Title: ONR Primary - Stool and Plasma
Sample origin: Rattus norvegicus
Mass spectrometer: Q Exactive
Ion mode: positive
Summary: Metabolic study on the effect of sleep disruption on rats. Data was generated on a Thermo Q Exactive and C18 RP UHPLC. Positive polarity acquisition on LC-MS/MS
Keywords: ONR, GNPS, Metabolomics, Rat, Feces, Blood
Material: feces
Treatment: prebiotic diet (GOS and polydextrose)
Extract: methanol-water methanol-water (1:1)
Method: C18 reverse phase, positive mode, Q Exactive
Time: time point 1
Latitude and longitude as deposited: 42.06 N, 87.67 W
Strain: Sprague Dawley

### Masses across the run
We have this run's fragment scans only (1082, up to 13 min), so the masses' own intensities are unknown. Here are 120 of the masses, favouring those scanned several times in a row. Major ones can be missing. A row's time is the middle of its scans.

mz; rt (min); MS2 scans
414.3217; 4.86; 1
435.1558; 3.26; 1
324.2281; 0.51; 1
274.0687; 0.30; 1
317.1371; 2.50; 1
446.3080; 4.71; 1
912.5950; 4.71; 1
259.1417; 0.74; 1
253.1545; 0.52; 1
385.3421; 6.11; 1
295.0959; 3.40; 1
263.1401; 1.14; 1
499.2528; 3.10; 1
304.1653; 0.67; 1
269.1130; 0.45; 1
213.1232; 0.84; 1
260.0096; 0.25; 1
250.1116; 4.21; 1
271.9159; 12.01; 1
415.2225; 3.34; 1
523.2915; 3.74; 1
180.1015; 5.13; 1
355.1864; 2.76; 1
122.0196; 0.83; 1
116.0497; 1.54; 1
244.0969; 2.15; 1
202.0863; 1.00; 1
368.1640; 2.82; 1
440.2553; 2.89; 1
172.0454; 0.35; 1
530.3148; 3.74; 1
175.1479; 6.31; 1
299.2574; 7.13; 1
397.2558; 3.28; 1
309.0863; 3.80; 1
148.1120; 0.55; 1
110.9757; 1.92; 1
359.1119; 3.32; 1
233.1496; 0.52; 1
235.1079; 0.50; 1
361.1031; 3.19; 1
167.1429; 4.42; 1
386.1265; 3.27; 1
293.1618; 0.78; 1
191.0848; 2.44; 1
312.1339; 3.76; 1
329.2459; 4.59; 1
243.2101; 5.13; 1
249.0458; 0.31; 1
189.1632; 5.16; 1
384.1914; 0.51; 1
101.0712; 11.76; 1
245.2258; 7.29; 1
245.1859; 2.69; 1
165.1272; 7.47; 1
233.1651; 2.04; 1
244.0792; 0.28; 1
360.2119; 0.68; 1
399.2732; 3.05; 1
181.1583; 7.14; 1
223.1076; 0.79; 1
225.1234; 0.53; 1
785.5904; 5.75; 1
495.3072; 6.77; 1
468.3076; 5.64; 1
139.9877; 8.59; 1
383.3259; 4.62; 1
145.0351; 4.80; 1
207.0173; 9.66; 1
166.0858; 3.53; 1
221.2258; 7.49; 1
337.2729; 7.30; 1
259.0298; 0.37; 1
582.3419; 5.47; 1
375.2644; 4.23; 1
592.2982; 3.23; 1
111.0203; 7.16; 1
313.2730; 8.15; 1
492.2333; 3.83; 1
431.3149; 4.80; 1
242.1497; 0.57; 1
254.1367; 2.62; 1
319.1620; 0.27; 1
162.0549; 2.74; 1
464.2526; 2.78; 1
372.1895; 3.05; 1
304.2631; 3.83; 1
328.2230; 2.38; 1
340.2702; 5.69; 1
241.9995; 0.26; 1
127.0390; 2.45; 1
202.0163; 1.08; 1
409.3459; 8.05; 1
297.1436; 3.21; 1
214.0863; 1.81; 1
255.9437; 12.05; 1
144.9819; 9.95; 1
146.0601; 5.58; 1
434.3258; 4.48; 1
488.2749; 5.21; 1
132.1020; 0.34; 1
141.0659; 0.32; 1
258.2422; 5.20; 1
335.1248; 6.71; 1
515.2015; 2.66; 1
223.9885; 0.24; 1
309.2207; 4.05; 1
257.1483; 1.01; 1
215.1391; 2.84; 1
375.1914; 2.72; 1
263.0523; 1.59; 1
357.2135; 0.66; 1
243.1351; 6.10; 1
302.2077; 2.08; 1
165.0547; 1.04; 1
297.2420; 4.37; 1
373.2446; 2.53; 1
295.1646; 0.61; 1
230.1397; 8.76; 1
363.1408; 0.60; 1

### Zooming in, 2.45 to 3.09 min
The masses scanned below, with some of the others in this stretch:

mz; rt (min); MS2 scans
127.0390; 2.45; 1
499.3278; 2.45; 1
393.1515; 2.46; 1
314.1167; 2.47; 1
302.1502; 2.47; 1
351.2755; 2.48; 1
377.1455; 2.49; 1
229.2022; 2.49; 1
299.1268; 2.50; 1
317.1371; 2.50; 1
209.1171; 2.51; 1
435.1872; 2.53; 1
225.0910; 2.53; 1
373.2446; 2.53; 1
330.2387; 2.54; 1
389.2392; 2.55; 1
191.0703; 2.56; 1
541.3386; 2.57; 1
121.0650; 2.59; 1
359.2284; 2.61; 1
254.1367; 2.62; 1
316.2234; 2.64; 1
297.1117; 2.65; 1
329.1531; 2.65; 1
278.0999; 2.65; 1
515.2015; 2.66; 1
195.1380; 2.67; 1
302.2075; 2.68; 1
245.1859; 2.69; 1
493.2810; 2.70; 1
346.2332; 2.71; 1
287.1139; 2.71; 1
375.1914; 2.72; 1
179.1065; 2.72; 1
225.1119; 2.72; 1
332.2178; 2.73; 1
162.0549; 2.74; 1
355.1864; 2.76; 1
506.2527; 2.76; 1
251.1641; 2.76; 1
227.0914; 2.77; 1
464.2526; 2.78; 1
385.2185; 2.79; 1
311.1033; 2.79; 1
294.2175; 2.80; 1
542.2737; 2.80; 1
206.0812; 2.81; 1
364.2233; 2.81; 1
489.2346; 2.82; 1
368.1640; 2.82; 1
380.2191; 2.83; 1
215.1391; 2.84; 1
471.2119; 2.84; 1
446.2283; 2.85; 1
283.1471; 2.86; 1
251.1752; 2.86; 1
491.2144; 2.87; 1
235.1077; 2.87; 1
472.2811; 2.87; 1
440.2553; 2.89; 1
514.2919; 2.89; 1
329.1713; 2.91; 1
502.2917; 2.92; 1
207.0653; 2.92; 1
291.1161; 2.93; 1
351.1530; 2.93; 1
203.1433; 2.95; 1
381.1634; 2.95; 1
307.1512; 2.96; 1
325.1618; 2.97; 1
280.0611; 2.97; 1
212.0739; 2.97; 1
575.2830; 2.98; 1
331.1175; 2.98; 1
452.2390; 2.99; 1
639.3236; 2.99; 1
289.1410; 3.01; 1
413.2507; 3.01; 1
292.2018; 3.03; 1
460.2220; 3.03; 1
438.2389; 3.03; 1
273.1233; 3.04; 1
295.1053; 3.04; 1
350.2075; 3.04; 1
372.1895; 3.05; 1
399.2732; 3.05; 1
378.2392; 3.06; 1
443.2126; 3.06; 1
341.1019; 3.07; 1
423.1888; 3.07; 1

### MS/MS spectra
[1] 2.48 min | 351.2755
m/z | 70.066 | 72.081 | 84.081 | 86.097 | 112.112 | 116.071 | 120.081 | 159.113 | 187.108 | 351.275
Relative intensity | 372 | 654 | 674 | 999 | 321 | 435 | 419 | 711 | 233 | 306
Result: Best ion formula, uncertain: C19H35N4O2+. A better scan would help confirm this. Confidence 0.70.
Ranked candidates for C19H34N4O2 [M+H]+:
  NCCCNCCCCNCCCNC(=O)CCc1ccc(O)cc1 (29%)
  NCCCNCCCCNCCCNC(=O)CCc1ccccc1O (4%)
  NCCCNCCCCNCCCNC(=O)CCc1cccc(O)c1 (3%)
  something else (64%)
Annotated peaks:
  70.066 = C4H8N+
  72.081 = C4H10N+
  84.081 = C5H10N+
  86.097 = C5H12N+
  112.112 = C7H14N+
  116.071 = C5H10NO2+
  120.081 = C8H10N+
  159.113 = C7H15N2O2+ loss of C12H20N2
  351.275 = C19H35N4O2+ (precursor)

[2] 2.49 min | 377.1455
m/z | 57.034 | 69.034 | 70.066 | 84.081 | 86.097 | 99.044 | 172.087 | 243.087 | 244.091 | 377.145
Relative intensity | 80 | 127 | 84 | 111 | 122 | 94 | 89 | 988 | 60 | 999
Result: Level 3: C17H20N4O6 | [M+H]+ | Riboflavin or isomer | Cc1cc2nc3c(=O)[nH]c(=O)nc-3n(CC(O)C(O)C(O)CO)c2cc1C. (Organoheterocyclic compounds > Pteridines and derivatives).
Annotated peaks:
  57.034 = C3H5O+
  69.034 = C4H5O+
  99.044 = C5H7O2+
  172.087 = C10H10N3+
  377.145 = C17H21N4O6+ (precursor)

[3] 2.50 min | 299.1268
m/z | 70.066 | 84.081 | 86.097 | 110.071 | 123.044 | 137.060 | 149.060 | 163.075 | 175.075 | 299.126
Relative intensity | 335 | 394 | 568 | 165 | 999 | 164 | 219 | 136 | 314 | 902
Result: Low-mass fragments fit 123.044 C7H7O2+, 110.071 C5H8N3+, 86.097 C5H12N+, 84.081 C5H10N+, 70.066 C4H8N+. Commonly read as 110.071 (histidine immonium), 86.097 (leucine or isoleucine immonium), 84.081 (lysine or pipecolate immonium), though other structures fit. Ranked ion formulas (unconfirmed): C13H20ClN4O2+ 0.18.

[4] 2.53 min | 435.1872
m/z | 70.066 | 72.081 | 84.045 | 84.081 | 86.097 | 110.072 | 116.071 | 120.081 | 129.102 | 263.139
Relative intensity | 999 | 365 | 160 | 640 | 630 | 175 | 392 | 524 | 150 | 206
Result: Low-mass fragments fit 120.081 C8H10N+, 116.071 C5H10NO2+, 110.072 C5H8N3+, 86.097 C5H12N+, 84.081 C5H10N+, 84.045 C4H6NO+, 72.081 C4H10N+, 70.066 C4H8N+. Commonly read as 120.081 (phenylalanine immonium), 110.072 (histidine immonium), 86.097 (leucine or isoleucine immonium), though other structures fit. Ranked ion formulas (unconfirmed): C20H27N4O7+ 0.12.

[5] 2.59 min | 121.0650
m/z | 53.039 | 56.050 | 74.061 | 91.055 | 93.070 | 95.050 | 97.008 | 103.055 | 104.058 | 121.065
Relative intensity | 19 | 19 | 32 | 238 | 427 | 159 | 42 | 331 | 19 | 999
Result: Ion formula C8H9O+; adduct and structure open. Possibly formed in the source. Confidence 1.00.
Annotated peaks:
  53.039 = C4H5+ loss of C4H4O
  91.055 = C7H7+ loss of CH2O
  93.070 = C7H9+ loss of CO
  95.050 = C6H7O+ loss of C2H2
  103.055 = C8H7+ loss of H2O
  121.065 = C8H9O+ (precursor)

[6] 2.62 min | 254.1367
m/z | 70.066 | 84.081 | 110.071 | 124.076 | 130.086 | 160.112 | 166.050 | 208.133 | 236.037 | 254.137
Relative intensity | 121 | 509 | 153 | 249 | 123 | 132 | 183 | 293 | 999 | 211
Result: Mass differences fit CH2O2 to 208.133. Low-mass fragments fit 110.071 C5H8N3+, 84.081 C5H10N+, 70.066 C4H8N+. Commonly read as 110.071 (histidine immonium), 84.081 (lysine or pipecolate immonium), though other structures fit.

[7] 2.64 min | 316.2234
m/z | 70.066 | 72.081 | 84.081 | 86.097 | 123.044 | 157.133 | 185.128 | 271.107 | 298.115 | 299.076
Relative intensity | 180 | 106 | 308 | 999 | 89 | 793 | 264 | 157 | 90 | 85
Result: C15H30N3O4+; most likely C15H29N3O4 as [M+H]+. No structure assigned. Confidence 0.94.
Ranked candidates for C15H29N3O4 [M+H]+:
  Ala-Ile-Ile, CCC(C)C(NC(=O)C(NC(=O)C(C)N)C(C)CC)C(=O)O (8%)
  Ala-Ile-Leu, CCC(C)C(NC(=O)C(C)N)C(=O)NC(CC(C)C)C(=O)O (6%)
  Ala-Leu-Ile, CCC(C)C(NC(=O)C(CC(C)C)NC(=O)C(C)N)C(=O)O (5%)
  Ala-Leu-Leu, CC(C)CC(NC(=O)C(CC(C)C)NC(=O)C(C)N)C(=O)O (3%)
  something else (78%)
Annotated peaks:
  70.066 = C4H8N+
  72.081 = C4H10N+
  84.081 = C5H10N+
  86.097 = C5H12N+
  123.044 = C7H7O2+
  157.133 = C8H17N2O+ loss of C7H13NO3
  185.128 = C9H17N2O2+ loss of C6H13NO2

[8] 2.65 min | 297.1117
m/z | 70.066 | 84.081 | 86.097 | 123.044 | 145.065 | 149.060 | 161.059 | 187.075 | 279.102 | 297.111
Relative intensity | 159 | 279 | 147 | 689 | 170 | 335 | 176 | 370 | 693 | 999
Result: Mass differences fit H2O to 279.102. Low-mass fragments fit 123.044 C7H7O2+, 86.097 C5H12N+, 84.081 C5H10N+, 70.066 C4H8N+. Commonly read as 86.097 (leucine or isoleucine immonium), 84.081 (lysine or pipecolate immonium), 70.066 (proline immonium), though other structures fit.

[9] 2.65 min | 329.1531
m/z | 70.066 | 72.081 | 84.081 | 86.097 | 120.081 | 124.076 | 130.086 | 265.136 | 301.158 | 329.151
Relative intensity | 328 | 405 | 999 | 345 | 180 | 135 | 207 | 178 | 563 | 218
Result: Low-mass fragments fit 124.076 C7H10NO+, 120.081 C8H10N+, 86.097 C5H12N+, 84.081 C5H10N+, 72.081 C4H10N+, 70.066 C4H8N+. Commonly read as 120.081 (phenylalanine immonium), 86.097 (leucine or isoleucine immonium), 84.081 (lysine or pipecolate immonium), though other structures fit. Ranked ion formulas (unconfirmed): C15H25N2O4S+ 0.09.

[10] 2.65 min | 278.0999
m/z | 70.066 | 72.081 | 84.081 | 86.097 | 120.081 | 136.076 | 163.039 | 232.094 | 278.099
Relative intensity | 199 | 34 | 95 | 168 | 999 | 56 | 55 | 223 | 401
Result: Low-mass fragments fit 136.076 C8H10NO+, 120.081 C8H10N+, 86.097 C5H12N+, 84.081 C5H10N+, 70.066 C4H8N+. Commonly read as 120.081 (phenylalanine immonium), 86.097 (leucine or isoleucine immonium), 70.066 (proline immonium), though other structures fit. Ranked ion formulas (unconfirmed): C12H17NNaO5+ 0.08.

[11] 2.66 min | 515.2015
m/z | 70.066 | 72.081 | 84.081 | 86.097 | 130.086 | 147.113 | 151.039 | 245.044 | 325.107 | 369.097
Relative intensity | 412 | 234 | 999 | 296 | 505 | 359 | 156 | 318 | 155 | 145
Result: Low-mass fragments fit 147.113 C6H15N2O2+, 130.086 C6H12NO2+, 86.097 C5H12N+, 84.081 C5H10N+, 72.081 C4H10N+, 70.066 C4H8N+. Commonly read as 86.097 (leucine or isoleucine immonium), 84.081 (lysine or pipecolate immonium), 70.066 (proline immonium), though other structures fit.

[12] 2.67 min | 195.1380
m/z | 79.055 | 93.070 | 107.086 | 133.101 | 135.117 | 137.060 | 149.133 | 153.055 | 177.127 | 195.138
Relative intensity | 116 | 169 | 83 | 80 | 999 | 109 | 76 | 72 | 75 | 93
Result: Ion formula C12H19O2+; adduct and structure open. Confidence 1.00.
Annotated peaks:
  79.055 = C6H7+ loss of C6H12O2
  93.070 = C7H9+ loss of C5H10O2
  107.086 = C8H11+ loss of C4H8O2
  133.101 = C10H13+ loss of C2H6O2
  135.117 = C10H15+ loss of C2H4O2
  137.060 = C8H9O2+ loss of C4H10
  149.133 = C11H17+ loss of CH2O2
  177.127 = C12H17O+ loss of H2O
  195.138 = C12H19O2+ (precursor)

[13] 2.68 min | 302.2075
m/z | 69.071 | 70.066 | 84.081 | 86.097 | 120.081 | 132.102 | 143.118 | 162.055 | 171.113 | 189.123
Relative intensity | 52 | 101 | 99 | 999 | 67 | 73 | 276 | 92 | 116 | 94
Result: C14H28N3O4+; most likely C14H27N3O4 as [M+H]+. No structure assigned. Confidence 0.99.
Annotated peaks:
  69.071 = C5H9+
  70.066 = C4H8N+
  84.081 = C5H10N+
  86.097 = C5H12N+
  120.081 = C8H10N+
  132.102 = C6H14NO2+ loss of C8H14N2O2
  143.118 = C7H15N2O+ loss of C7H13NO3
  162.055 = C9H8NO2+
  171.113 = C8H15N2O2+ loss of C6H13NO2
  189.123 = C8H17N2O3+ loss of C6H11NO

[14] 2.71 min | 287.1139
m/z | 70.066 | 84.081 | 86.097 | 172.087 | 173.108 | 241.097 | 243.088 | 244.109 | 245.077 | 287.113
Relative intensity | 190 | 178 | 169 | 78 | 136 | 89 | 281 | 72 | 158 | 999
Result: Likely 10-(2-hydroxyethyl)-7,8-dimethylbenzo[g]pteridine-2,4-dione, Cc1cc2nc3c(=O)[nH]c(=O)nc-3n(CCO)c2cc1C (C14H14N4O3, [M+H]+). Confidence 0.71. Likely class: Pteridines and derivatives.
Ranked candidates for C14H14N4O3 [M+H]+:
  10-(2-hydroxyethyl)-7,8-dimethylbenzo[g]pteridine-2,4-dione, Cc1cc2nc3c(=O)[nH]c(=O)nc-3n(CCO)c2cc1C (71%)
  something else (29%)
Annotated peaks:
  70.066 = C4H8N+
  84.081 = C5H10N+
  172.087 = C10H10N3+ loss of C4H5NO3
  173.108 = C11H13N2+ loss of C3H2N2O3
  243.088 = C12H11N4O2+ loss of C2H4O
  244.109 = C13H14N3O2+ loss of HNCO
  287.113 = C14H15N4O3+ (precursor)

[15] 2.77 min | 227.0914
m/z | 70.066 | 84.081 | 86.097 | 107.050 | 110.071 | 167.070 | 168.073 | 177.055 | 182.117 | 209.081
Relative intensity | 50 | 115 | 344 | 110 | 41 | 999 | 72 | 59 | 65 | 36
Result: Mass differences fit C2H4O2 to 167.070. Low-mass fragments fit 107.050 C7H7O+, 84.081 C5H10N+, 70.066 C4H8N+.

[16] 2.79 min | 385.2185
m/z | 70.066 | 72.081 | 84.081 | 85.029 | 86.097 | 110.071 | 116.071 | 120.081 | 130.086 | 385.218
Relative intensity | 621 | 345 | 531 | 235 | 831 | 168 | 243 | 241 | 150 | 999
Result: Low-mass fragments fit 130.086 C6H12NO2+, 120.081 C8H10N+, 116.071 C5H10NO2+, 110.071 C5H8N3+, 86.097 C5H12N+, 85.029 C4H5O2+, 84.081 C5H10N+, 72.081 C4H10N+, 70.066 C4H8N+. Commonly read as 120.081 (phenylalanine immonium), 110.071 (histidine immonium), 86.097 (leucine or isoleucine immonium), though other structures fit. Ranked ion formulas (unconfirmed): C16H29N6O5+ 0.17.

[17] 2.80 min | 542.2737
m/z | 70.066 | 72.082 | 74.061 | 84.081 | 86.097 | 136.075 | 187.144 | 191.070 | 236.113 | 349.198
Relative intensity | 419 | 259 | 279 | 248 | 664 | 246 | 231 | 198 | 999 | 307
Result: Low-mass fragments fit 86.097 C5H12N+, 84.081 C5H10N+, 74.061 C3H8NO+, 72.082 C4H10N+, 70.066 C4H8N+. Commonly read as 86.097 (leucine or isoleucine immonium), 84.081 (lysine or pipecolate immonium), 70.066 (proline immonium), though other structures fit.

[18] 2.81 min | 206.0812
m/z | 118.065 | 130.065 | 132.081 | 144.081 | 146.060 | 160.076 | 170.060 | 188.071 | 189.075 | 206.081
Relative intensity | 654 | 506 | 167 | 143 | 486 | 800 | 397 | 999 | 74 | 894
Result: Level 2: Indolelactic acid | C11H11NO3 | [M+H]+ | O=C(O)C(O)Cc1c[nH]c2ccccc12.
Annotated peaks:
  118.065 = C8H8N+ (piece *c1c[nH]c2ccccc12)
  130.065 = C9H8N+ indolylmethyl (quinolinium)
  132.081 = C9H10N+ (piece *Cc1c[nH]c2ccccc12)
  144.081 = C10H10N+ loss of CH2O3
  146.060 = C9H8NO+ loss of C2H4O2
  160.076 = C10H10NO+ loss of CH2O2
  170.060 = C11H8NO+ loss of 2 H2O
  188.071 = C11H10NO2+ loss of H2O
  206.081 = C11H12NO3+ (precursor)

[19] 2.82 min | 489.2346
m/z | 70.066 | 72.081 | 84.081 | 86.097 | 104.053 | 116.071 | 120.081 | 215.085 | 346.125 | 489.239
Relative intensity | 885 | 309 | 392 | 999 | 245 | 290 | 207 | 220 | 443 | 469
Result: Low-mass fragments fit 120.081 C8H10N+, 116.071 C5H10NO2+, 86.097 C5H12N+, 84.081 C5H10N+, 72.081 C4H10N+, 70.066 C4H8N+. Commonly read as 120.081 (phenylalanine immonium), 86.097 (leucine or isoleucine immonium), 84.081 (lysine or pipecolate immonium), though other structures fit.

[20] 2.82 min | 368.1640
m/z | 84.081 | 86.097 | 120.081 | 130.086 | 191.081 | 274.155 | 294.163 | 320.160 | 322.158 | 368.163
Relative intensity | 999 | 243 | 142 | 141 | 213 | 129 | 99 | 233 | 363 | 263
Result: Low-mass fragments fit 130.086 C6H12NO2+, 120.081 C8H10N+, 86.097 C5H12N+, 84.081 C5H10N+. Commonly read as 86.097 (leucine or isoleucine immonium), 84.081 (lysine or pipecolate immonium), though other structures fit. Ranked ion formulas (unconfirmed): C17H26N3O4S+ 0.40.

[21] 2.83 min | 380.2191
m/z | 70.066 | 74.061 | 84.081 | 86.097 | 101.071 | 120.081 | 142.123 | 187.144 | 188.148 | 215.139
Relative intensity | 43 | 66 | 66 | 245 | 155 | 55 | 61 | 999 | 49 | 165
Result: C19H30N3O5+; most likely C19H29N3O5 as [M+H]+. No structure assigned. Confidence 1.00. Likely class: Polypeptides.
Ranked candidates for C19H29N3O5 [M+H]+:
  Thr-Ile-Phe, CCC(C)C(NC(=O)C(N)C(C)O)C(=O)NC(Cc1ccccc1)C(=O)O (44%)
  Thr-Leu-Phe, CC(C)CC(NC(=O)C(N)C(C)O)C(=O)NC(Cc1ccccc1)C(=O)O (7%)
  something else (49%)
Annotated peaks:
  70.066 = C4H8N+
  74.061 = C3H8NO+
  84.081 = C5H10N+
  86.097 = C5H12N+
  101.071 = C4H9N2O+
  120.081 = C8H10N+
  142.123 = C8H16NO+
  187.144 = C9H19N2O2+ loss of C10H11NO3
  215.139 = C10H19N2O3+ loss of C9H11NO2

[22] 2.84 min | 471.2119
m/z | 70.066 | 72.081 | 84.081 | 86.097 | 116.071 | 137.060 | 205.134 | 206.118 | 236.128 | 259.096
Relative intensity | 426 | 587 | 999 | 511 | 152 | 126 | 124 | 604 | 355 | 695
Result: Ion C25H31N2O7+; neutral C25H30N2O7, RDBE 12; structure open.
Annotated peaks:
  70.066 = C4H8N+
  72.081 = C4H10N+
  84.081 = C5H10N+
  86.097 = C5H12N+
  116.071 = C5H10NO2+
  137.060 = C8H9O2+
  205.134 = C12H17N2O+
  206.118 = C12H16NO2+
  236.128 = C13H18NO3+
  259.096 = C15H15O4+

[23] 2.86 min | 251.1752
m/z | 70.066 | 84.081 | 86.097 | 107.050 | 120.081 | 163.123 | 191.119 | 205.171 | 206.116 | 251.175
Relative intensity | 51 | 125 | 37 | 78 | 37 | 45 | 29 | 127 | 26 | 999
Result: Ion formula C14H23N2O2+; adduct and structure open. Confidence 0.99.
Annotated peaks:
  70.066 = C4H8N+ loss of C10H15NO2
  84.081 = C5H10N+ loss of C9H13NO2
  86.097 = C5H12N+ loss of C9H11NO2
  107.050 = C7H7O+ loss of C7H16N2O
  120.081 = C8H10N+ loss of C6H13NO2
  163.123 = C10H15N2+ loss of C4H8O2
  191.119 = C11H15N2O+ loss of C3H8O
  205.171 = C13H21N2+ loss of CH2O2
  251.175 = C14H23N2O2+ (precursor)

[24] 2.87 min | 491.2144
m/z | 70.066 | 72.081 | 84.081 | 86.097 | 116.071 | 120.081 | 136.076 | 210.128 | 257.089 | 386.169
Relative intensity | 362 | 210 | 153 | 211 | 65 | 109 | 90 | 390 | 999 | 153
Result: Low-mass fragments fit 120.081 C8H10N+, 116.071 C5H10NO2+, 86.097 C5H12N+, 84.081 C5H10N+, 72.081 C4H10N+, 70.066 C4H8N+. Commonly read as 86.097 (leucine or isoleucine immonium), 84.081 (lysine or pipecolate immonium), 70.066 (proline immonium), though other structures fit.

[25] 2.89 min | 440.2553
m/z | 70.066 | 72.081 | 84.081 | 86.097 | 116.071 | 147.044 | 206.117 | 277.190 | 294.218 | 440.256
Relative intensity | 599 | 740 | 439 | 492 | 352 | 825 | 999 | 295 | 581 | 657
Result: C25H34N3O4+; most likely C25H33N3O4 as [M+H]+. No structure assigned. Confidence 0.90.
Ranked candidates for C25H33N3O4 [M+H]+:
  O=C(C=Cc1ccc(O)cc1)NCCCCNCCCNC(=O)CCc1ccc(O)cc1 (in silico) (6%)
  NCCCCN(CCCNC(=O)CCc1ccc(O)cc1)C(=O)C=Cc1ccc(O)cc1 (in silico) (4%)
  something else (90%)
Annotated peaks:
  70.066 = C4H8N+
  72.081 = C4H10N+
  84.081 = C5H10N+
  86.097 = C5H12N+
  116.071 = C5H10NO2+
  147.044 = C9H7O2+
  206.117 = C12H16NO2+
  294.218 = C16H28N3O2+ loss of C9H6O2
  440.256 = C25H34N3O4+ (precursor)

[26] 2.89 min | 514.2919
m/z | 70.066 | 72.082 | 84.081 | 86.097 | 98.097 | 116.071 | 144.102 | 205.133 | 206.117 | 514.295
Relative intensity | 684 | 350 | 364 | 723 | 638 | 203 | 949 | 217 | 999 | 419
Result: Low-mass fragments fit 144.102 C7H14NO2+, 116.071 C5H10NO2+, 98.097 C6H12N+, 86.097 C5H12N+, 84.081 C5H10N+, 72.082 C4H10N+, 70.066 C4H8N+. Commonly read as 86.097 (leucine or isoleucine immonium), 84.081 (lysine or pipecolate immonium), 70.066 (proline immonium), though other structures fit.

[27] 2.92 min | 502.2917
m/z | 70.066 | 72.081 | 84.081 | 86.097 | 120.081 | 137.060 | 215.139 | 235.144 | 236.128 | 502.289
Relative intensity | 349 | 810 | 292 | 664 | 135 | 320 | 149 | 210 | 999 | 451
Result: C27H40N3O6+; most likely C27H39N3O6 as [M+H]+. No structure assigned. Confidence 0.96. Likely class: Phenols.
Ranked candidates for C27H39N3O6 [M+H]+:
  COc1cc(CCC(=O)NCCCCNCCCNC(=O)CCc2ccc(O)c(OC)c2)ccc1O (in silico) (7%)
  COc1cc(CCC(=O)NCCCN(CCCCN)C(=O)CCc2ccc(O)c(OC)c2)ccc1O (in silico) (3%)
  something else (90%)
Annotated peaks:
  70.066 = C4H8N+
  72.081 = C4H10N+
  84.081 = C5H10N+
  86.097 = C5H12N+
  120.081 = C8H10N+
  137.060 = C8H9O2+
  215.139 = C10H19N2O3+
  235.144 = C13H19N2O2+
  236.128 = C13H18NO3+
  502.289 = C27H40N3O6+ (precursor)

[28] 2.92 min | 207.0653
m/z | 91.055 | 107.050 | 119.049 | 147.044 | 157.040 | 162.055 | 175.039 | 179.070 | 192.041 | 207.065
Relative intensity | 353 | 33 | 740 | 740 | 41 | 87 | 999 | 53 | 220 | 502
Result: [M+H-H2O]+ of Sinapic acid (C11H12O5); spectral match. O(C)c1cc(C=CC(=O)O)cc(OC)c1O Regioisomers cannot be ruled out by MS2. Class: Phenylpropanoids and polyketides > Cinnamic acids and derivatives.
Annotated peaks:
  91.055 = C7H7+ benzyl/tropylium
  119.049 = C8H7O+ loss of C3H4O3
  147.044 = C9H7O2+ coumaroyl acylium
  175.039 = C10H7O3+ loss of CH4O
  179.070 = C10H11O3+ loss of CO
  192.041 = C10H8O4+•
  207.065 = C11H11O4+ (precursor)

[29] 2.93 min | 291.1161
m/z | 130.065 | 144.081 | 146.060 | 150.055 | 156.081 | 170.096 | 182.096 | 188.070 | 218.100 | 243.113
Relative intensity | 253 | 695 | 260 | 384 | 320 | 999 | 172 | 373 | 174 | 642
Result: C15H19N2O2S+; most likely C15H18N2O2S as [M+H]+. No structure assigned. Confidence 0.92.
Ranked candidates for C15H18N2O2S [M+H]+:
  CSCCC1NC(C(=O)O)Cc2c1[nH]c1ccccc21 (in silico) (19%)
  something else (81%)
Annotated peaks:
  130.065 = C9H8N+ loss of C6H11NO2S
  144.081 = C10H10N+ loss of C5H9NO2S
  146.060 = C9H8NO+ loss of C6H11NOS
  150.055 = C8H8NO2+ loss of C7H11NS
  156.081 = C11H10N+ loss of C4H9NO2S
  170.096 = C12H12N+ loss of C3H7NO2S
  182.096 = C13H12N+ loss of C2H7NO2S
  188.070 = C11H10NO2+ loss of C4H9NS
  218.100 = C13H16NS+ loss of C2H3NO2
  243.113 = C14H15N2O2+ loss of CH4S

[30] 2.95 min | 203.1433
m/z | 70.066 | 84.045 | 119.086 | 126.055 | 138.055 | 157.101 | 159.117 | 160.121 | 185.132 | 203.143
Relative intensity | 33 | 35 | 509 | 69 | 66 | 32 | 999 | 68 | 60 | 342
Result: Ion formula C14H19O+; adduct and structure open. Confidence 0.99.
Annotated peaks:
  119.086 = C9H11+ loss of C5H8O
  159.117 = C12H15+ loss of C2H4O
  185.132 = C14H17+ loss of H2O
  203.143 = C14H19O+ (precursor)

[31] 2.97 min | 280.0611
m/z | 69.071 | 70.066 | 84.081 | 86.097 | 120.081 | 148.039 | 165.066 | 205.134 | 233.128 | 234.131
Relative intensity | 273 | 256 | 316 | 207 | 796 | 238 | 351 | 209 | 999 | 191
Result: Low-mass fragments fit 86.097 C5H12N+, 84.081 C5H10N+, 70.066 C4H8N+, 69.071 C5H9+. Commonly read as 86.097 (leucine or isoleucine immonium), 84.081 (lysine or pipecolate immonium), 70.066 (proline immonium), though other structures fit.

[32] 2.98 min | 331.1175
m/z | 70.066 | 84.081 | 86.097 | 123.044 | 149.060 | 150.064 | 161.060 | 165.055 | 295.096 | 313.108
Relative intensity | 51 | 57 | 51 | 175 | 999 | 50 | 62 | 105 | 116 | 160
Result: C18H19O6+; most likely C18H18O6 as [M+H]+. No structure assigned. Confidence 0.98. Likely class: Furanoid lignans.
Ranked candidates for C18H18O6 [M+H]+:
  3,4-bis[(3,4-dihydroxyphenyl)methyl]oxolan-2-one, O=C1OCC(Cc2ccc(O)c(O)c2)C1Cc1ccc(O)c(O)c1 (13%)
  O=C1OCC(Cc2cc(O)cc(O)c2)C1Cc1cc(O)cc(O)c1 (in silico) (6%)
  something else (81%)
Annotated peaks:
  123.044 = C7H7O2+
  149.060 = C9H9O2+ loss of C9H10O4
  161.060 = C10H9O2+ loss of C8H10O4
  165.055 = C9H9O3+ loss of C9H10O3
  295.096 = C18H15O4+ loss of 2 H2O
  313.108 = C18H17O5+ loss of H2O

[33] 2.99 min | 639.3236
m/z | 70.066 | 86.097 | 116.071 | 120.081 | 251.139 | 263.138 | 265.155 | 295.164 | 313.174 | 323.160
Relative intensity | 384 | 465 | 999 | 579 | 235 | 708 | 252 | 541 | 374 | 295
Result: C30H47N4O11+; most likely C30H46N4O11 as [M+H]+. No structure assigned. Confidence 0.95. Likely class: Carboxylic acids and derivatives.
Ranked candidates for C30H46N4O11 [M+H]+:
  CC(C)CC(NC(=O)C(NCC(=O)C(O)C(O)C(O)CO)C(C)O)C(=O)NC(Cc1ccccc1)C(=O)N1CCCC1C(=O)O (in silico) (18%)
  something else (82%)
Annotated peaks:
  70.066 = C4H8N+
  86.097 = C5H12N+
  116.071 = C5H10NO2+
  120.081 = C8H10N+
  251.139 = C13H19N2O3+
  265.155 = C14H21N2O3+
  323.160 = C16H23N2O5+

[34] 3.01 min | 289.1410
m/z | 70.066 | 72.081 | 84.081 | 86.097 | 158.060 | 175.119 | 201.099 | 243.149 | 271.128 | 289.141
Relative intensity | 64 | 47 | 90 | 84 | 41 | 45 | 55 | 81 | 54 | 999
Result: Low-mass fragments fit 86.097 C5H12N+, 84.081 C5H10N+, 72.081 C4H10N+, 70.066 C4H8N+. Commonly read as 86.097 (leucine or isoleucine immonium), 84.081 (lysine or pipecolate immonium), 70.066 (proline immonium), though other structures fit.

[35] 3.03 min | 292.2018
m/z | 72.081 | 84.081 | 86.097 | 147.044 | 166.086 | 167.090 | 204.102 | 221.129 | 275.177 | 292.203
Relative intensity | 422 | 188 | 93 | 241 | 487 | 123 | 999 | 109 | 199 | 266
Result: Ion formula C16H26N3O2+; adduct and structure open. Confidence 0.99.
Annotated peaks:
  72.081 = C4H10N+
  84.081 = C5H10N+
  86.097 = C5H12N+
  147.044 = C9H7O2+ loss of C7H19N3
  166.086 = C9H12NO2+ loss of C7H14N2
  204.102 = C12H14NO2+ loss of C4H12N2
  221.129 = C12H17N2O2+ loss of C4H9N
  292.203 = C16H26N3O2+ (precursor)

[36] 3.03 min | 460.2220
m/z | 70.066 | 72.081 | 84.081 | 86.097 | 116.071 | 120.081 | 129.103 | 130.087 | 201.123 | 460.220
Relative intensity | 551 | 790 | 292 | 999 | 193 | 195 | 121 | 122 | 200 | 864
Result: Best ion formula, uncertain: C25H31N3NaO4+. A better scan would help confirm this. Confidence 0.59.
Ranked candidates for C25H31N3O4 [M+Na]+:
  Dicoumaroyl Spermidine, O=C(C=Cc1ccc(O)cc1)NCCCCNCCCNC(=O)C=Cc1ccc(O)cc1 (8%)
  O=C1CC(c2ccc(O)cc2)NCCCN(C(=O)C=Cc2ccc(O)cc2)CCCCN1 (7%)
  Lunarine, O=C1CCC23C=CC(=O)NCCCCNCCCNC(=O)C=Cc4ccc(c2c4)OC3C1 (4%)
  something else (81%)
Annotated peaks:
  70.066 = C4H8N+
  72.081 = C4H10N+
  84.081 = C5H10N+
  86.097 = C5H12N+
  116.071 = C5H10NO2+
  120.081 = C8H10N+
  129.103 = C6H13N2O+
  130.087 = C6H12NO2+
  201.123 = C9H17N2O3+
  460.220 = C25H31N3NaO4+ (precursor)

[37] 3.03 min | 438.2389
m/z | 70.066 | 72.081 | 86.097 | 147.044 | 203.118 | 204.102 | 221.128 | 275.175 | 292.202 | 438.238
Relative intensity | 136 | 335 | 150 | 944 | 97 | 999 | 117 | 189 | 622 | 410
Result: Formula C25H31N3O4, ion [M+H]+. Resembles Dicoumaroyl Spermidine (c1cc(C=CC(=O)NCCCNCCCCNC(=O)C=Cc2ccc(O)cc2)ccc1O) but not peak for peak; possibly an isomer.
Annotated peaks:
  72.081 = C4H10N+
  147.044 = C9H7O2+
  203.118 = C12H15N2O+
  204.102 = C12H14NO2+
  221.128 = C12H17N2O2+
  275.175 = C16H23N2O2+ loss of C9H9NO2
  292.202 = C16H26N3O2+ loss of C9H6O2
  438.238 = C25H32N3O4+ (precursor)

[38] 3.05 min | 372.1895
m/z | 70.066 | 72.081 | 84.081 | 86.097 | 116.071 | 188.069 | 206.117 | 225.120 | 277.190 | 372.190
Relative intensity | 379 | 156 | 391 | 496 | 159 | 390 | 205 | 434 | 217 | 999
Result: C18H27N3NaO4+; most likely C18H27N3O4 as [M+Na]+. No structure assigned. Confidence 0.92.
Annotated peaks:
  70.066 = C4H8N+
  72.081 = C4H10N+
  84.081 = C5H10N+
  86.097 = C5H12N+
  116.071 = C5H10NO2+
  188.069 = C9H11NNaO2+ loss of C9H16N2O2
  206.117 = C12H16NO2+ loss of C6H11N2NaO2
  372.190 = C18H27N3NaO4+ (precursor)

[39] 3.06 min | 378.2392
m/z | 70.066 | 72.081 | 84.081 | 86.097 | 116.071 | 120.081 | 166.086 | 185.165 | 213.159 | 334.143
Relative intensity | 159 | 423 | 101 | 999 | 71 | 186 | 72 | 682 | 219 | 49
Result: Tentatively Leu-Val-Phe, CC(C)CC(N)C(=O)NC(C(=O)NC(Cc1ccccc1)C(=O)O)C(C)C or a related isomer (C20H31N3O4, [M+H]+). Confidence 0.52. Likely class: Polypeptides.
Ranked candidates for C20H31N3O4 [M+H]+:
  Leu-Val-Phe, CC(C)CC(N)C(=O)NC(C(=O)NC(Cc1ccccc1)C(=O)O)C(C)C (18%)
  Ile-Val-Phe, CCC(C)C(N)C(=O)NC(C(=O)NC(Cc1ccccc1)C(=O)O)C(C)C (9%)
  Val-Ile-Phe, CCC(C)C(NC(=O)C(N)C(C)C)C(=O)NC(Cc1ccccc1)C(=O)O (3%)
  something else (70%)
Annotated peaks:
  70.066 = C4H8N+
  72.081 = C4H10N+
  84.081 = C5H10N+
  86.097 = C5H12N+
  116.071 = C5H10NO2+
  120.081 = C8H10N+
  166.086 = C9H12NO2+
  185.165 = C10H21N2O+ loss of C10H11NO3
  213.159 = C11H21N2O2+ loss of C9H11NO2

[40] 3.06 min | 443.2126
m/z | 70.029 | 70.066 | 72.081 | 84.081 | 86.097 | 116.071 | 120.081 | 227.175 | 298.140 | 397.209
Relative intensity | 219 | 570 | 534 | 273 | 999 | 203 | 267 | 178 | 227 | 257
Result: Mass differences fit CH2O2 to 397.209. Low-mass fragments fit 120.081 C8H10N+, 116.071 C5H10NO2+, 86.097 C5H12N+, 84.081 C5H10N+, 72.081 C4H10N+, 70.066 C4H8N+, 70.029 C3H4NO+. Commonly read as 120.081 (phenylalanine immonium), 86.097 (leucine or isoleucine immonium), 84.081 (lysine or pipecolate immonium), though other structures fit. Ranked ion formulas (unconfirmed): C19H31N4O8+ 0.49.

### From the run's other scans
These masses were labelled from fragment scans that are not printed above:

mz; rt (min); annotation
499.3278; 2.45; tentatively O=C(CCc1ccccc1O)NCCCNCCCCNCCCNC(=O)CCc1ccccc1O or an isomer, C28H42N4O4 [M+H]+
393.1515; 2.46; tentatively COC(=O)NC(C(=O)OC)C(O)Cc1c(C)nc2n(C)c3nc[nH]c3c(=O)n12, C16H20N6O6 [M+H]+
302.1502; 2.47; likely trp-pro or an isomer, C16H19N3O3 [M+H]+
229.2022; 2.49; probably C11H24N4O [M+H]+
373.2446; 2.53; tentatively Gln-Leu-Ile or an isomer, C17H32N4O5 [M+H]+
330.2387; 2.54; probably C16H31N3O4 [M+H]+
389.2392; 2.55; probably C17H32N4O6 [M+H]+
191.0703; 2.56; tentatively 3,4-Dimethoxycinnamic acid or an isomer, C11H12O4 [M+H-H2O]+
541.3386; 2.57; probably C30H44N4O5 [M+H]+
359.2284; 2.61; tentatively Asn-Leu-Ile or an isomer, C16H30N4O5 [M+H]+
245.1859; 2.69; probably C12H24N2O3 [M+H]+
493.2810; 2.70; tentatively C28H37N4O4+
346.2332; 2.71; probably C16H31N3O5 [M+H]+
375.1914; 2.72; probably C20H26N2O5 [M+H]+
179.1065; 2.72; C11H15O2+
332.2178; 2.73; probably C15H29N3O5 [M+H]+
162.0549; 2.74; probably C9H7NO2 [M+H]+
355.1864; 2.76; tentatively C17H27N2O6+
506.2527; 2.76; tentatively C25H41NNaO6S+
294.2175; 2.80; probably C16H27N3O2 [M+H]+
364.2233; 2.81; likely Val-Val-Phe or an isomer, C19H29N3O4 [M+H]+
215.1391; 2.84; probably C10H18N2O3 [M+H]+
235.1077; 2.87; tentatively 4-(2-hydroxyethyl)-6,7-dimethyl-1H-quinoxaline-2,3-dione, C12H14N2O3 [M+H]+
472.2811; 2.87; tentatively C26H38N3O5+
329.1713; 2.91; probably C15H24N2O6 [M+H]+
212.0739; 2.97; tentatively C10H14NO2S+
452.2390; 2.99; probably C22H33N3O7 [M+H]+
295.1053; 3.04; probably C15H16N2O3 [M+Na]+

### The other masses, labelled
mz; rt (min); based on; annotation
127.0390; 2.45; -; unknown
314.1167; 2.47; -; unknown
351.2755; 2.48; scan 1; tentatively C19H35N4O2+
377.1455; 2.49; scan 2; tentatively Riboflavin or an isomer, C17H20N4O6 [M+H]+
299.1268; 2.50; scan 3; unknown
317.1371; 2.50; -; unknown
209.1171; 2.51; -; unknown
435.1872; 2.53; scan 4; unknown
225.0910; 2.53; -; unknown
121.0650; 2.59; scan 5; C8H9O+
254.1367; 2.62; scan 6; unknown
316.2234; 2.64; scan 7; probably C15H29N3O4 [M+H]+
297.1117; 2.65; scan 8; unknown
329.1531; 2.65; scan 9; unknown
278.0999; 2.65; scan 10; unknown
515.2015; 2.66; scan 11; unknown
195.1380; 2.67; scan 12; C12H19O2+
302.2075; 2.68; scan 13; probably C14H27N3O4 [M+H]+
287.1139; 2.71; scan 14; likely 10-(2-hydroxyethyl)-7,8-dimethylbenzo[g]pteridine-2,4-dione, C14H14N4O3 [M+H]+
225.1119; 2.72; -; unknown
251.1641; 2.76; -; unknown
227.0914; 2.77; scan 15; unknown
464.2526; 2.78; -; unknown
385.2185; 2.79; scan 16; unknown
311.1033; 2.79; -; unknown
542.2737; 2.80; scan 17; unknown
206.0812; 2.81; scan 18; putatively Indolelactic acid, C11H11NO3 [M+H]+
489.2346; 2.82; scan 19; unknown
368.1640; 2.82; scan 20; unknown
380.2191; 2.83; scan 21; probably C19H29N3O5 [M+H]+
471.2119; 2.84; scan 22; C25H31N2O7+
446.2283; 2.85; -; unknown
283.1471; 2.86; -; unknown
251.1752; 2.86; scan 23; C14H23N2O2+
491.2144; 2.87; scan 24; unknown
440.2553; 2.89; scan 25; probably C25H33N3O4 [M+H]+
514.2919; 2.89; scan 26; unknown
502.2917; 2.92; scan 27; probably C27H39N3O6 [M+H]+
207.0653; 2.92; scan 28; putatively Sinapic acid, C11H12O5 [M+H-H2O]+
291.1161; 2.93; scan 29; probably C15H18N2O2S [M+H]+
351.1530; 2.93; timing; probably [M+Na]+ of the molecule that gives 329.1713 (C15H24N2O6)
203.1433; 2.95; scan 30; C14H19O+
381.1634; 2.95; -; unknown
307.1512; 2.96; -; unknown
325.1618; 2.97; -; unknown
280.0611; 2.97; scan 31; unknown
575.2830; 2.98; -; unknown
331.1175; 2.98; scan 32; probably C18H18O6 [M+H]+
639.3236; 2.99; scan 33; probably C30H46N4O11 [M+H]+
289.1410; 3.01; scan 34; unknown
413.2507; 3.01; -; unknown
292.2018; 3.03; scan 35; C16H26N3O2+
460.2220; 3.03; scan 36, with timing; probably [M+Na]+ of the molecule that gives 438.2389 (tentatively Dicoumaroyl Spermidine or an isomer)
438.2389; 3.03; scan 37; tentatively Dicoumaroyl Spermidine or an isomer, C25H31N3O4 [M+H]+
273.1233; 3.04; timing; probably [M+H]+ of the molecule that gives 295.1053 (C15H16N2O3)
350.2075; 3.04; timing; probably [M+H]+ of the molecule that gives 372.1895 (C18H27N3O4)
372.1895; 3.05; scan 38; probably C18H27N3O4 [M+Na]+
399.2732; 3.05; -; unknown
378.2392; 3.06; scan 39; tentatively Leu-Val-Phe or an isomer, C20H31N3O4 [M+H]+
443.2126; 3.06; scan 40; unknown
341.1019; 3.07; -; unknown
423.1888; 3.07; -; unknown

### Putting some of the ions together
- At 2.91 min, 2 masses probably come from one molecule, C15H24N2O6: 329.1713 [M+H]+ and 351.1530 [M+Na]+.
- At 3.03 min, 2 masses probably come from one molecule, tentatively Dicoumaroyl Spermidine or an isomer (C25H31N3O4): 438.2389 [M+H]+ and 460.2220 [M+Na]+.
- At 3.04 min, 2 masses probably come from one molecule, C15H16N2O3: 295.1053 [M+Na]+ and 273.1233 [M+H]+.
- At 3.05 min, 2 masses probably come from one molecule, C18H27N3O4: 372.1895 [M+Na]+ and 350.2075 [M+H]+.